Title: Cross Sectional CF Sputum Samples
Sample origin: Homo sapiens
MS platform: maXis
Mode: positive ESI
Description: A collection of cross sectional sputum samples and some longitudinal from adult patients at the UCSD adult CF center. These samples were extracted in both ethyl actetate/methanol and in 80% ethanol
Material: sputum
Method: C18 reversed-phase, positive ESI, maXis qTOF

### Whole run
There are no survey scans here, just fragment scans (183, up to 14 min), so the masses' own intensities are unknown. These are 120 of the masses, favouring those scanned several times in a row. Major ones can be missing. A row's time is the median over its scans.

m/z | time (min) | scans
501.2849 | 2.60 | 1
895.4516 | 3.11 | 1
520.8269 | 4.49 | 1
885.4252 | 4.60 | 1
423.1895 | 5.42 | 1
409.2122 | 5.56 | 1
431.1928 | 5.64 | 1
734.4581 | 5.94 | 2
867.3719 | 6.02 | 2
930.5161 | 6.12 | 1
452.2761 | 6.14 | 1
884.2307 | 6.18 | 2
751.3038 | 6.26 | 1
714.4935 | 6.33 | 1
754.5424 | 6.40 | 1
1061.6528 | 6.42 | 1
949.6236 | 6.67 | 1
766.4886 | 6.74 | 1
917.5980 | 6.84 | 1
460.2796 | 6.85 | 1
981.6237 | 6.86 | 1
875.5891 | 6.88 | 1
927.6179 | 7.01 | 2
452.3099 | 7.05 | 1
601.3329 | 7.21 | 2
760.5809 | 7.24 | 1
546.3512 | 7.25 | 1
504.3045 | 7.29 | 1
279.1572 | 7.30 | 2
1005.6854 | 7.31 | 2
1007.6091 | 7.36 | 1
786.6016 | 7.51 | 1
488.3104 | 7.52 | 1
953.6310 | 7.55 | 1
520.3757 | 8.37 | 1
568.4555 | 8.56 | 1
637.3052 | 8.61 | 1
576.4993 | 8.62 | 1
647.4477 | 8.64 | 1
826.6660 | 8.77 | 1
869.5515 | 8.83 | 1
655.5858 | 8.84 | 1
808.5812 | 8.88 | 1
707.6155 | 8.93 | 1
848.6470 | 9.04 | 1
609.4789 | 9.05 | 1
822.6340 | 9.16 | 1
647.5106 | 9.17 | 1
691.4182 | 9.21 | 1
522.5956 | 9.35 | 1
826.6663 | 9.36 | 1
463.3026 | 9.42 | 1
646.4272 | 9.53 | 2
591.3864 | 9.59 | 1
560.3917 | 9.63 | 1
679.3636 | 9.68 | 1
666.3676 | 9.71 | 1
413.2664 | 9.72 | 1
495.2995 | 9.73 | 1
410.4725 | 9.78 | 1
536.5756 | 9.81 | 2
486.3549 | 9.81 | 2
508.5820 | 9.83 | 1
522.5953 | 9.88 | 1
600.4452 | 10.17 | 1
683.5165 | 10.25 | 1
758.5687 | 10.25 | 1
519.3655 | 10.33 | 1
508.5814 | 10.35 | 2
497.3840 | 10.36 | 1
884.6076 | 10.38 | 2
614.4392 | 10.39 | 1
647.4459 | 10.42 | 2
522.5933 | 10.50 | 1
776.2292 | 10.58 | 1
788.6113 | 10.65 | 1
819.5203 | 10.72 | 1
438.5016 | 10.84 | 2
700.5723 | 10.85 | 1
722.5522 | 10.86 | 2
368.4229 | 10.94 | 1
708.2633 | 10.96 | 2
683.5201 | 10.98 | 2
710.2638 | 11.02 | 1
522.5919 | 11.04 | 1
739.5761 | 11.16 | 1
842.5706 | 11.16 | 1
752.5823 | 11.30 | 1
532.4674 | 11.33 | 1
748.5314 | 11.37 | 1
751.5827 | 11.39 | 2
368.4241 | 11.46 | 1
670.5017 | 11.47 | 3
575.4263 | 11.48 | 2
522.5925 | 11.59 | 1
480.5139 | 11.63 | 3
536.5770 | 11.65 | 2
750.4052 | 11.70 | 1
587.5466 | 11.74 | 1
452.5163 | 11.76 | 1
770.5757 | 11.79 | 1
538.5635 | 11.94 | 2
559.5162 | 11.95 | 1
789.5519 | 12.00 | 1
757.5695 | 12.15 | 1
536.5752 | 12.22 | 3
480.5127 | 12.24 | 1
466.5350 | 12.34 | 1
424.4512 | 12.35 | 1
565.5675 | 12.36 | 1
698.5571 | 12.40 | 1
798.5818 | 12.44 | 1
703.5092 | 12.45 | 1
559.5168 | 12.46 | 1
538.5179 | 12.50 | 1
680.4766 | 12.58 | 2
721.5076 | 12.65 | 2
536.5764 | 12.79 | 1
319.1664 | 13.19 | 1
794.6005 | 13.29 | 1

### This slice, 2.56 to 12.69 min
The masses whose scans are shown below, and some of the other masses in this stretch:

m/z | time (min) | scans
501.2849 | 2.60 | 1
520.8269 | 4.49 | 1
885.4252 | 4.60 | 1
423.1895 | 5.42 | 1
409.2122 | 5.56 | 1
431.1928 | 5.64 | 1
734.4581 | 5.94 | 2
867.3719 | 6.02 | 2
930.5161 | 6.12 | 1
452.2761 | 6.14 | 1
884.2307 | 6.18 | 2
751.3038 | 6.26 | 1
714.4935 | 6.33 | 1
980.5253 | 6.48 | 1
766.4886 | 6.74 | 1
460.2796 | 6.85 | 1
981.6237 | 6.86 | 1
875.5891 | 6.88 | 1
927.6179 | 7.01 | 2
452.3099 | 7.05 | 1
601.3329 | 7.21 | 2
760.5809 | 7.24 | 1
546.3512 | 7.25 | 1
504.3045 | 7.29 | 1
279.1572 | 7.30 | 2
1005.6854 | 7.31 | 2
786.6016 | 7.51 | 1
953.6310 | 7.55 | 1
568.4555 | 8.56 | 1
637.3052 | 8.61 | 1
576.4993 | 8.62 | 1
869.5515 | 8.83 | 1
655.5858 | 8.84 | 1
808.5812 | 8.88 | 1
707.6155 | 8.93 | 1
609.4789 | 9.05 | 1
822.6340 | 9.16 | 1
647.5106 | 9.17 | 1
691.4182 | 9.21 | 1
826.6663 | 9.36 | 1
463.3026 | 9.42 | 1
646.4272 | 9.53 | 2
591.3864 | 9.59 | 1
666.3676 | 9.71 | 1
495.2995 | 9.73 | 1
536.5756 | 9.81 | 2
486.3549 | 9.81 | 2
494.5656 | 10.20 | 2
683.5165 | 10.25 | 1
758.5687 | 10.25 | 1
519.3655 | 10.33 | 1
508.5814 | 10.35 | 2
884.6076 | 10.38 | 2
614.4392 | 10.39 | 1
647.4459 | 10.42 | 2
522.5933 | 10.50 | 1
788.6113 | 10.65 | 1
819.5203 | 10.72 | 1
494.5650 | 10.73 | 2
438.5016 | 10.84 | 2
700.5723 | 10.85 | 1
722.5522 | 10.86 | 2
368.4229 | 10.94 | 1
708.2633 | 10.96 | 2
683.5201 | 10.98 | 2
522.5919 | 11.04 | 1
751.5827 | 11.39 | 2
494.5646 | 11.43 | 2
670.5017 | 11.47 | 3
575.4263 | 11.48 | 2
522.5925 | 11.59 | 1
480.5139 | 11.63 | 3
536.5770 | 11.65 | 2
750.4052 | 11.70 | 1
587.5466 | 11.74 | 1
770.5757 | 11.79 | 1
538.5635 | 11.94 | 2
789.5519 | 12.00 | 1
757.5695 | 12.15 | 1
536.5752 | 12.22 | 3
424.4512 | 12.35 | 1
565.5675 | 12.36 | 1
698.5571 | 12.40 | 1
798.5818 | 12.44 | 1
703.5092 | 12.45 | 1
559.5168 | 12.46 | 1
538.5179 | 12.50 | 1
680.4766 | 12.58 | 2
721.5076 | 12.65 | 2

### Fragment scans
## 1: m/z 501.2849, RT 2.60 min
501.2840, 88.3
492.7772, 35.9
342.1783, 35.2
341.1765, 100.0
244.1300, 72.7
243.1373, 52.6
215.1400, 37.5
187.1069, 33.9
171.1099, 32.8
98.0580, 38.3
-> No confident match or formula.

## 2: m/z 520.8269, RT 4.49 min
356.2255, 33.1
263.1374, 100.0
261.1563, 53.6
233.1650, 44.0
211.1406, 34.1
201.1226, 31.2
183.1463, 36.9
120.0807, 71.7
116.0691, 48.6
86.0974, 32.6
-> Low-mass fragments fit 120.0807 C8H10N+, 86.0974 C5H12N+. Commonly read as 120.0807 (phenylalanine immonium), 86.0974 (leucine or isoleucine immonium), though other structures fit.

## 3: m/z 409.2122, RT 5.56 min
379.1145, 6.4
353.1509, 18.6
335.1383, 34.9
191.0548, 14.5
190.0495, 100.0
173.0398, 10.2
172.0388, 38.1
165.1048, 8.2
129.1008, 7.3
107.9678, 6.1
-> Precursor loses C4H8 to 353.1509.

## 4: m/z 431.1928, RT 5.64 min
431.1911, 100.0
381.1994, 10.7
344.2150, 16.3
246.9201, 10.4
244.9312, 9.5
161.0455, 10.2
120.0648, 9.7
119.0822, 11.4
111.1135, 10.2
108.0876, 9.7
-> Low-mass fragments fit 120.0648 C4H10NO3+.

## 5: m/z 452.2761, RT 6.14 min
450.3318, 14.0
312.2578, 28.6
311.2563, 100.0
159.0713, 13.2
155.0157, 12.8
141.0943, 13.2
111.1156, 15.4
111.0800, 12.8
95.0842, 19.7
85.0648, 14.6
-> [M+H]+ of LPE 16:1, C21H42NO7P (rule-based lipid annotation).
Annotated peaks: 85.0648 = C5H9O+; 111.0800 = C7H11O+; 111.1156 = C8H15+; 311.2563 = C19H35O3+

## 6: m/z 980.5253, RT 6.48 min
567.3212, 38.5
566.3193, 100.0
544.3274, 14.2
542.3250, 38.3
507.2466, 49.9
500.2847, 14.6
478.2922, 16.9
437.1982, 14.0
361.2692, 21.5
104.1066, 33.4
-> Low-mass fragments fit 104.1066 C5H14NO+. Commonly read as 104.1066 (choline), though other structures fit.

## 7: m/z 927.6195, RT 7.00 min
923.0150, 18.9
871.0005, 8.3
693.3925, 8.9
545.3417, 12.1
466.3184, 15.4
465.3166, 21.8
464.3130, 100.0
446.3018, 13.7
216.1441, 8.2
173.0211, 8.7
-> A weak lead: LPE O-18:2, C23H46NO6P, [2M+H]+. Another ion of the same compound would help confirm this.
Annotated peaks: 173.0211 = C3H10O6P+; 446.3018 = C23H45NO5P+

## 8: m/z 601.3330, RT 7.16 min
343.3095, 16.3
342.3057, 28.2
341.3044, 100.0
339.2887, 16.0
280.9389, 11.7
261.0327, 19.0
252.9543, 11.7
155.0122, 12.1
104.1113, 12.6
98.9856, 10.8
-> A weak lead: LPI 18:0, C27H53O12P, [M+H]+.
Annotated peaks: 339.2887 = C21H39O3+; 341.3044 = C21H41O3+

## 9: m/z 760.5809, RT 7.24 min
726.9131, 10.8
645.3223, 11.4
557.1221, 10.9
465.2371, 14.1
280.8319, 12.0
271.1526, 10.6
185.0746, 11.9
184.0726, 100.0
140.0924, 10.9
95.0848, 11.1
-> Fragments are those of a phosphatidylcholine. Mass fits PC 34:1, C42H82NO8P, as [M+H]+. Sum composition; the individual chains are not resolved.
Annotated peaks: 95.0848 = C7H11+; 184.0726 = C5H15NO4P+; 271.1526 = C14H23O5+

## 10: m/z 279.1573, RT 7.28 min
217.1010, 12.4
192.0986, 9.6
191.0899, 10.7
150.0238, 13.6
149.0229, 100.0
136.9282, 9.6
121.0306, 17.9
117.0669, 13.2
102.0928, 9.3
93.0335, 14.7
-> Likely formula C16H22O4 ([M+H]+, ion C16H23O4+).
Annotated peaks: 93.0335 = C6H5O+; 149.0229 = C8H5O3+
Candidates for C16H22O4 [M+H]+, with the chance of each: 24% Dibutyl phthalate, CCCCOC(=O)c1ccccc1C(=O)OCCCC; 6% Octyl hydrogen phthalate, CCCCCCCCOC(=O)c1ccccc1C(=O)O; 5% Diisobutyl phthalate, CC(C)COC(=O)c1ccccc1C(=O)OCC(C)C; 65% something else

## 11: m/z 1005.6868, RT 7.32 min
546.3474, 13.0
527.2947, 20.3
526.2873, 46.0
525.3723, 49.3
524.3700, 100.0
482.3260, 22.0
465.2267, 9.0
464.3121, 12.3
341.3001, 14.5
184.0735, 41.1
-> Unknown.

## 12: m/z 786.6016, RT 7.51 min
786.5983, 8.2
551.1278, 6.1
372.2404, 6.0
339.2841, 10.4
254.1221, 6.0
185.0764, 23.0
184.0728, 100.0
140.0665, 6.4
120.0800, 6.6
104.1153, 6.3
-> Level 3: PC 36:2 | C44H84NO8P | [M+H]+.
Annotated peaks: 120.0800 = C8H10N+; 184.0728 = C5H15NO4P+; 786.5983 = C44H85NO8P+ (precursor)

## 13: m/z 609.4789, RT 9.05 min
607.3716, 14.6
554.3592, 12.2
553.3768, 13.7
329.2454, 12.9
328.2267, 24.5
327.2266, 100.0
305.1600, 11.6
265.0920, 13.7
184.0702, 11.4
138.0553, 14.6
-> Low-mass fragments fit 138.0553 C7H8NO2+.

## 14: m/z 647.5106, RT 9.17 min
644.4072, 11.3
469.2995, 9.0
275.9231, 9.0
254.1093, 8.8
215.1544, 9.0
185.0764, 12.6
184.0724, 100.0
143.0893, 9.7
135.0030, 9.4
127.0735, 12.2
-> SM 30:1;O2, C35H71N2O6P, [M+H]+; sphingomyelin by its class-specific fragments.
Annotated peaks: 184.0724 = C5H15NO4P+

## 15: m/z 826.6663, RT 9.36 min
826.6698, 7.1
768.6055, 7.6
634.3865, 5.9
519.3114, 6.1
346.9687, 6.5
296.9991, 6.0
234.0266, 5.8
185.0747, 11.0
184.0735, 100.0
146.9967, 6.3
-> Level 3: PC O-40:3 | C48H92NO7P | [M+H]+.
Annotated peaks: 184.0735 = C5H15NO4P+; 826.6698 = C48H93NO7P+ (precursor)

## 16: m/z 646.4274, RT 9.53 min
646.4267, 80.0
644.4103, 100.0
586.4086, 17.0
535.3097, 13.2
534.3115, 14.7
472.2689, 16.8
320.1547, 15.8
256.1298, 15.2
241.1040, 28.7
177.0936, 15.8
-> Precursor loses C2H4O2 to 586.4086.

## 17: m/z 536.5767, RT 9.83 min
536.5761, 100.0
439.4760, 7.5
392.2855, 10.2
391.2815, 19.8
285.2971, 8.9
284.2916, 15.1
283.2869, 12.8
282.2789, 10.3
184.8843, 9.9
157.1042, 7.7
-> Best ion formula, uncertain: C36H74NO+.

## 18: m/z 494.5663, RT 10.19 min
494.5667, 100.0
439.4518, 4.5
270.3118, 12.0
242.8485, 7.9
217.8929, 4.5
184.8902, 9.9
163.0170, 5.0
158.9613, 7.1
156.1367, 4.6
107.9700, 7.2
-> Best ion formula, uncertain: C34H72N+.

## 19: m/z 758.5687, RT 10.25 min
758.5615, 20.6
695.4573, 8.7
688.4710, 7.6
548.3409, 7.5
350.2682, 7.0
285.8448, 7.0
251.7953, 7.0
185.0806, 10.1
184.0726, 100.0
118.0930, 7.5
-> [M+H]+ of PC 34:2, C42H80NO8P (rule-based lipid annotation).
Annotated peaks: 184.0726 = C5H15NO4P+; 185.0806 = C9H13O4+; 350.2682 = C21H36NO3+; 758.5615 = C42H81NO8P+ (precursor)

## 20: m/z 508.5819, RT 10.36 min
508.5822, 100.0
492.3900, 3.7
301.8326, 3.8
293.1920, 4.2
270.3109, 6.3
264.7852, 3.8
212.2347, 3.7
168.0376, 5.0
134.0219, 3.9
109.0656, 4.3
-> Best ion formula, uncertain: C35H74N+. This scan alone may not settle the call.

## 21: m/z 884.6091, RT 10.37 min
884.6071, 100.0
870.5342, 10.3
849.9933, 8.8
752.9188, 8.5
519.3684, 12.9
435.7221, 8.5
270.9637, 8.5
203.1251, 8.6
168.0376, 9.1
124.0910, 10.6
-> The ion is C46H87NNaO13+. Another ion of the same compound would help confirm this.

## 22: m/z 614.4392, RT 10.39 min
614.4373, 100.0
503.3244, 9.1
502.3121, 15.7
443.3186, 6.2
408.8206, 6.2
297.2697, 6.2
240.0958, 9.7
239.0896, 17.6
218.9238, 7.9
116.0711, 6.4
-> Low-mass fragments fit 116.0711 C5H10NO2+.

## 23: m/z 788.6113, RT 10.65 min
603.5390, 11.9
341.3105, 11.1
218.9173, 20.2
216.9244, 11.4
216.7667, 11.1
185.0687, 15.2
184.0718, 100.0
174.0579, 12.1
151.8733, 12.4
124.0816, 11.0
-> phosphatidylcholine; PC 36:1; C44H86NO8P; [M+H]+.
Annotated peaks: 185.0687 = C8H11NO4+•

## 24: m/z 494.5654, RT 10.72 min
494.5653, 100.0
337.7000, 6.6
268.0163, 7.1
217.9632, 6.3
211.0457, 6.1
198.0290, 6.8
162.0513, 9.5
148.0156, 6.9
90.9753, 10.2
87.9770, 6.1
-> Best ion formula, uncertain: C34H72N+. This scan alone may not settle the call.

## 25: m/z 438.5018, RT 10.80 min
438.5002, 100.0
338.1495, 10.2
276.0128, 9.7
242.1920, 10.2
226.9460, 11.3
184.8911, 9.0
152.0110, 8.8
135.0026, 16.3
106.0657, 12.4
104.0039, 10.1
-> Best ion formula, uncertain: C30H64N+. This scan alone may not settle the call.

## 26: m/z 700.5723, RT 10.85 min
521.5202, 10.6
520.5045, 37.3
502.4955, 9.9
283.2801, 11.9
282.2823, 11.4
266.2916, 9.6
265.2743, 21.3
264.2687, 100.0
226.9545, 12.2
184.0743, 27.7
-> hexosylceramide; HexCer 18:1;O2/16:0; C40H77NO8; [M+H]+.
Annotated peaks: 264.2687 = C18H34N+; 502.4955 = C34H64NO+

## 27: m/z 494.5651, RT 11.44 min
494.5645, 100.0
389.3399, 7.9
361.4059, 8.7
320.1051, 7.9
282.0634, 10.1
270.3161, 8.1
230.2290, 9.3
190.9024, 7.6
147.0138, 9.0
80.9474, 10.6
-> Best ion formula, uncertain: C34H72N+. This scan alone may not settle the call.

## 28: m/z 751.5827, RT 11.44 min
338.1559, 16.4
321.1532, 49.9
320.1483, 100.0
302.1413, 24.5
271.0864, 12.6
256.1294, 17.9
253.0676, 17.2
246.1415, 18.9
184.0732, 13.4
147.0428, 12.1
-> Tentative formulas, best first: C43H79N2O8+, score 0.14.

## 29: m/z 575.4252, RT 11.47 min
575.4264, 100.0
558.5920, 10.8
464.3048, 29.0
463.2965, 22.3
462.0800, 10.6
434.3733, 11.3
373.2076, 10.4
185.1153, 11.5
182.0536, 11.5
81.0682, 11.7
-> Best ion formula, uncertain: C33H60NaO6+. This scan alone may not settle the call.

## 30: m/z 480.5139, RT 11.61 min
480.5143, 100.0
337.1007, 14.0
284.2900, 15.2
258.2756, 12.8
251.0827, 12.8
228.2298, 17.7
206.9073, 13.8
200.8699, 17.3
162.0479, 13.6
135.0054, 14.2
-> Best ion formula, uncertain: C32H66NO+. Some main peaks are unassigned, so the spectrum may be mixed.

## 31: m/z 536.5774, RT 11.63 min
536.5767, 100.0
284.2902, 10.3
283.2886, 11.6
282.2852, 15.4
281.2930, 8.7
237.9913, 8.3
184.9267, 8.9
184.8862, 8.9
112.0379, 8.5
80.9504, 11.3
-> Best ion formula, uncertain: C36H74NO+. This scan alone may not settle the call.

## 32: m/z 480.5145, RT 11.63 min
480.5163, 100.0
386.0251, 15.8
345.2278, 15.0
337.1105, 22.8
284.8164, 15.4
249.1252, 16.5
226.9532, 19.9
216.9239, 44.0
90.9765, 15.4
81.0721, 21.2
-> Best ion formula, uncertain: C32H66NO+. This scan alone may not settle the call. Some main peaks are unassigned, so the spectrum may be mixed.

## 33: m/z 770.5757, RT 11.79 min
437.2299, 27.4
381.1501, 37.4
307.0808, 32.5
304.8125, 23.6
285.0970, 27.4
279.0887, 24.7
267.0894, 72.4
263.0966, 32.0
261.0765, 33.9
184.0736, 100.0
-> No annotation.

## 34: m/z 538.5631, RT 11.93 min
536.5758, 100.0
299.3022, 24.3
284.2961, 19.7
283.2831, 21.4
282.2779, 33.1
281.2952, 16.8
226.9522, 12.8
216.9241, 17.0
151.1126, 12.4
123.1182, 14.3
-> Low-mass fragments fit 151.1126 C10H15O+.

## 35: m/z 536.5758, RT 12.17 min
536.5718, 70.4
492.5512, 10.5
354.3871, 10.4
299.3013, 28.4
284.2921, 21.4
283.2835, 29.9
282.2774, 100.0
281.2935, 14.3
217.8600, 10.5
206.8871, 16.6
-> Tentative formulas, best first: C36H74NO+, score 0.15.

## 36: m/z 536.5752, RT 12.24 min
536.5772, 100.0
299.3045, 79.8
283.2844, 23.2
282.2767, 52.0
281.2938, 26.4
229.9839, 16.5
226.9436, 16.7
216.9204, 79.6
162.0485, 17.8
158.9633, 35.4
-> Best ion formula, uncertain: C36H74NO+. This scan alone may not settle the call. Some main peaks are unassigned, so the spectrum may be mixed.

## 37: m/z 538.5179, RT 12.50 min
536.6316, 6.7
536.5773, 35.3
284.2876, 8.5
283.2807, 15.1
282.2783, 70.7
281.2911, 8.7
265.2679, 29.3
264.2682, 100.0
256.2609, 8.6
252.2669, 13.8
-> ceramide; Cer 18:1;O2/16:0; C34H67NO3; [M+H]+.
Annotated peaks: 252.2669 = C17H34N+; 264.2682 = C18H34N+; 282.2783 = C18H36NO+

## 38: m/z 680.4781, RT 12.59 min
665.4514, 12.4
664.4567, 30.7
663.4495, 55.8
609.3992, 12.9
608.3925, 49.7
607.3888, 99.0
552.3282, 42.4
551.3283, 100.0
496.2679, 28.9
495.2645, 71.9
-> Likely Tris(2,4-di-tert-butylphenyl)phosphate, CC(C)(C)c1ccc(OP(=O)(Oc2ccc(C(C)(C)C)cc2C(C)(C)C)Oc2ccc(C(C)(C)C)cc2C(C)(C)C)c(C(C)(C)C)c1 (C42H63O4P, [M+NH4]+). Likely class: Organic phosphoric acids and derivatives.
Annotated peaks: 495.2645 = C30H40O4P+; 551.3283 = C34H48O4P+; 607.3888 = C38H56O4P+ loss of C4H11N; 663.4495 = C42H64O4P+ loss of NH3; 664.4567 = C42H65O4P+•
Candidates for C42H63O4P [M+NH4]+, with the chance of each: 82% Tris(2,4-di-tert-butylphenyl)phosphate, CC(C)(C)c1ccc(OP(=O)(Oc2ccc(C(C)(C)C)cc2C(C)(C)C)Oc2ccc(C(C)(C)C)cc2C(C)(C)C)c(C(C)(C)C)c1; 18% something else

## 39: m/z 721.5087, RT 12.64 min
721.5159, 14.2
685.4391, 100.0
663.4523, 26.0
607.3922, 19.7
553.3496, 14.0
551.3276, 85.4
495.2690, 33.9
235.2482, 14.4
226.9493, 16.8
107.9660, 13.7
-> Best ion formula, uncertain: C44H70N2O4P+. Another ion of the same compound would help confirm this.

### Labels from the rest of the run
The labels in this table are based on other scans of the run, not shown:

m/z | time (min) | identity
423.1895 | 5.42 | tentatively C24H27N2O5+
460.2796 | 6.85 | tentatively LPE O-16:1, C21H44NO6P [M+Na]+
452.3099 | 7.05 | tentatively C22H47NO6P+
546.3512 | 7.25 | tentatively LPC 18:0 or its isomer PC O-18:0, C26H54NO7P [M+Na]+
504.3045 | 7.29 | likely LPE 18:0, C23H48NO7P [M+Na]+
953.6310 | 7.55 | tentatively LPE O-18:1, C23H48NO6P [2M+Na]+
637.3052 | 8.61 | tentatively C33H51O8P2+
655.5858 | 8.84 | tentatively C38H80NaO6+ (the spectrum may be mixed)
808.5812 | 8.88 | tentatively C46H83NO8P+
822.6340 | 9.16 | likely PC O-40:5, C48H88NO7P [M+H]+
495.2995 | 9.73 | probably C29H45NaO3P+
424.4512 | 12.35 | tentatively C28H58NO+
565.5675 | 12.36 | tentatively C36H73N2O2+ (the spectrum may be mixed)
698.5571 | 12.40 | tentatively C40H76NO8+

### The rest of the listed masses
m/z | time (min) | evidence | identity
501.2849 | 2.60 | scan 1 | not assigned
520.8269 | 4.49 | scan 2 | not assigned
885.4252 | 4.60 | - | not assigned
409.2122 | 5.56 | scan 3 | not assigned
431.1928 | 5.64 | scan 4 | not assigned
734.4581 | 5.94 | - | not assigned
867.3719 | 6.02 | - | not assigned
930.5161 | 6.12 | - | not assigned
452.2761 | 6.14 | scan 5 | LPE 16:1, C21H42NO7P [M+H]+
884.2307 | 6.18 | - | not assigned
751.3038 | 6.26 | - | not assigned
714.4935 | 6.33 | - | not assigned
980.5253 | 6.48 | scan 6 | not assigned
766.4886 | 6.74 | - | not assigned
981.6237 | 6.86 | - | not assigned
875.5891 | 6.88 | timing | probably [2M+H]+ of the molecule that gives 460.2796 (tentatively LPE O-16:1)
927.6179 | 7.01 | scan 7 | tentatively LPE O-18:2, C23H46NO6P [2M+H]+
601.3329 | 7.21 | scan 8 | tentatively LPI 18:0, C27H53O12P [M+H]+
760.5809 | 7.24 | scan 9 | PC 34:1, C42H82NO8P [M+H]+
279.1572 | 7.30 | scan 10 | probably C16H22O4 [M+H]+
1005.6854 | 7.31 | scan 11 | not assigned
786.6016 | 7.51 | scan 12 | PC 36:2, C44H84NO8P [M+H]+
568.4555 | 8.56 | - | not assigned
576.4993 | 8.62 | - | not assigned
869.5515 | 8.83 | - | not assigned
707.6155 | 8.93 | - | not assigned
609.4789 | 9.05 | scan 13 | not assigned
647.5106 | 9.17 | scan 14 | SM 30:1;O2, C35H71N2O6P [M+H]+
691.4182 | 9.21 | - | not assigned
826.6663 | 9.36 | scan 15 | PC O-40:3, C48H92NO7P [M+H]+
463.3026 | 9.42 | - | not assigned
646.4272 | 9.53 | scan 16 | not assigned
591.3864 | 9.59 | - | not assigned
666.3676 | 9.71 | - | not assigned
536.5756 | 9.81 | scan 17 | tentatively C36H74NO+
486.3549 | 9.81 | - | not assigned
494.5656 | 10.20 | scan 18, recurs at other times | tentatively C34H72N+ (perhaps background, or a peak's tail)
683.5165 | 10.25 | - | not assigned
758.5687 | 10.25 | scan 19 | PC 34:2, C42H80NO8P [M+H]+
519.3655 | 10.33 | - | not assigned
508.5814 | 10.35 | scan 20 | tentatively C35H74N+
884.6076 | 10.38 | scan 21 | probably C46H87NNaO13+
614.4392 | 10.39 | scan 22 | not assigned
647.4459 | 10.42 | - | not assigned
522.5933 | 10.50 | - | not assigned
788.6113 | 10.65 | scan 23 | PC 36:1, C44H86NO8P [M+H]+
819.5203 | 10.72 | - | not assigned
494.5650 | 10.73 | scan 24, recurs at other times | tentatively C34H72N+ (perhaps background, or a peak's tail)
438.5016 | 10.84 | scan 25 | tentatively C30H64N+
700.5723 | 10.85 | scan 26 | HexCer 18:1;O2/16:0, C40H77NO8 [M+H]+
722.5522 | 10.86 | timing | probably [M+Na]+ of the molecule that gives 700.5723 (HexCer 18:1;O2/16:0)
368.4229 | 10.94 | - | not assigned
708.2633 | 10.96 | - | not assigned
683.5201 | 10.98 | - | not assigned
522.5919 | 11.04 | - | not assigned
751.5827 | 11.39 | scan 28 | not assigned
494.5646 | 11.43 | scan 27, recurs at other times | tentatively C34H72N+ (perhaps background, or a peak's tail)
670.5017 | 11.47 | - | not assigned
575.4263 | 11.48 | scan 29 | tentatively C33H60NaO6+
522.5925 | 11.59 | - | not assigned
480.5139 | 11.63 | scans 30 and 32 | tentatively C32H66NO+ (the spectrum may be mixed)
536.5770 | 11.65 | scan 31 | tentatively C36H74NO+
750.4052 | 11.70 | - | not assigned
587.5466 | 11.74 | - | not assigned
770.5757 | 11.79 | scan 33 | not assigned
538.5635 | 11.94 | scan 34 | not assigned
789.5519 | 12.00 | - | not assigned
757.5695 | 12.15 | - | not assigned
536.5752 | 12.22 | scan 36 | tentatively C36H74NO+ (the spectrum may be mixed)
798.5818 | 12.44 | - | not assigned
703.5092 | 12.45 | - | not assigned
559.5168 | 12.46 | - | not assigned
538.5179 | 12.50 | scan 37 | Cer 18:1;O2/16:0, C34H67NO3 [M+H]+
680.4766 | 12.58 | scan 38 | likely Tris(2,4-di-tert-butylphenyl)phosphate, C42H63O4P [M+NH4]+, usually a lab contaminant
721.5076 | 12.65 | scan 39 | tentatively C44H70N2O4P+

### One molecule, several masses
- At 6.85 min, 2 masses probably come from one molecule, tentatively LPE O-16:1 (C21H44NO6P): 460.2796 [M+Na]+ and 875.5891 [2M+H]+.
- At 10.85 min, 2 masses probably come from one molecule, HexCer 18:1;O2/16:0 (C40H77NO8): 700.5723 [M+H]+ and 722.5522 [M+Na]+.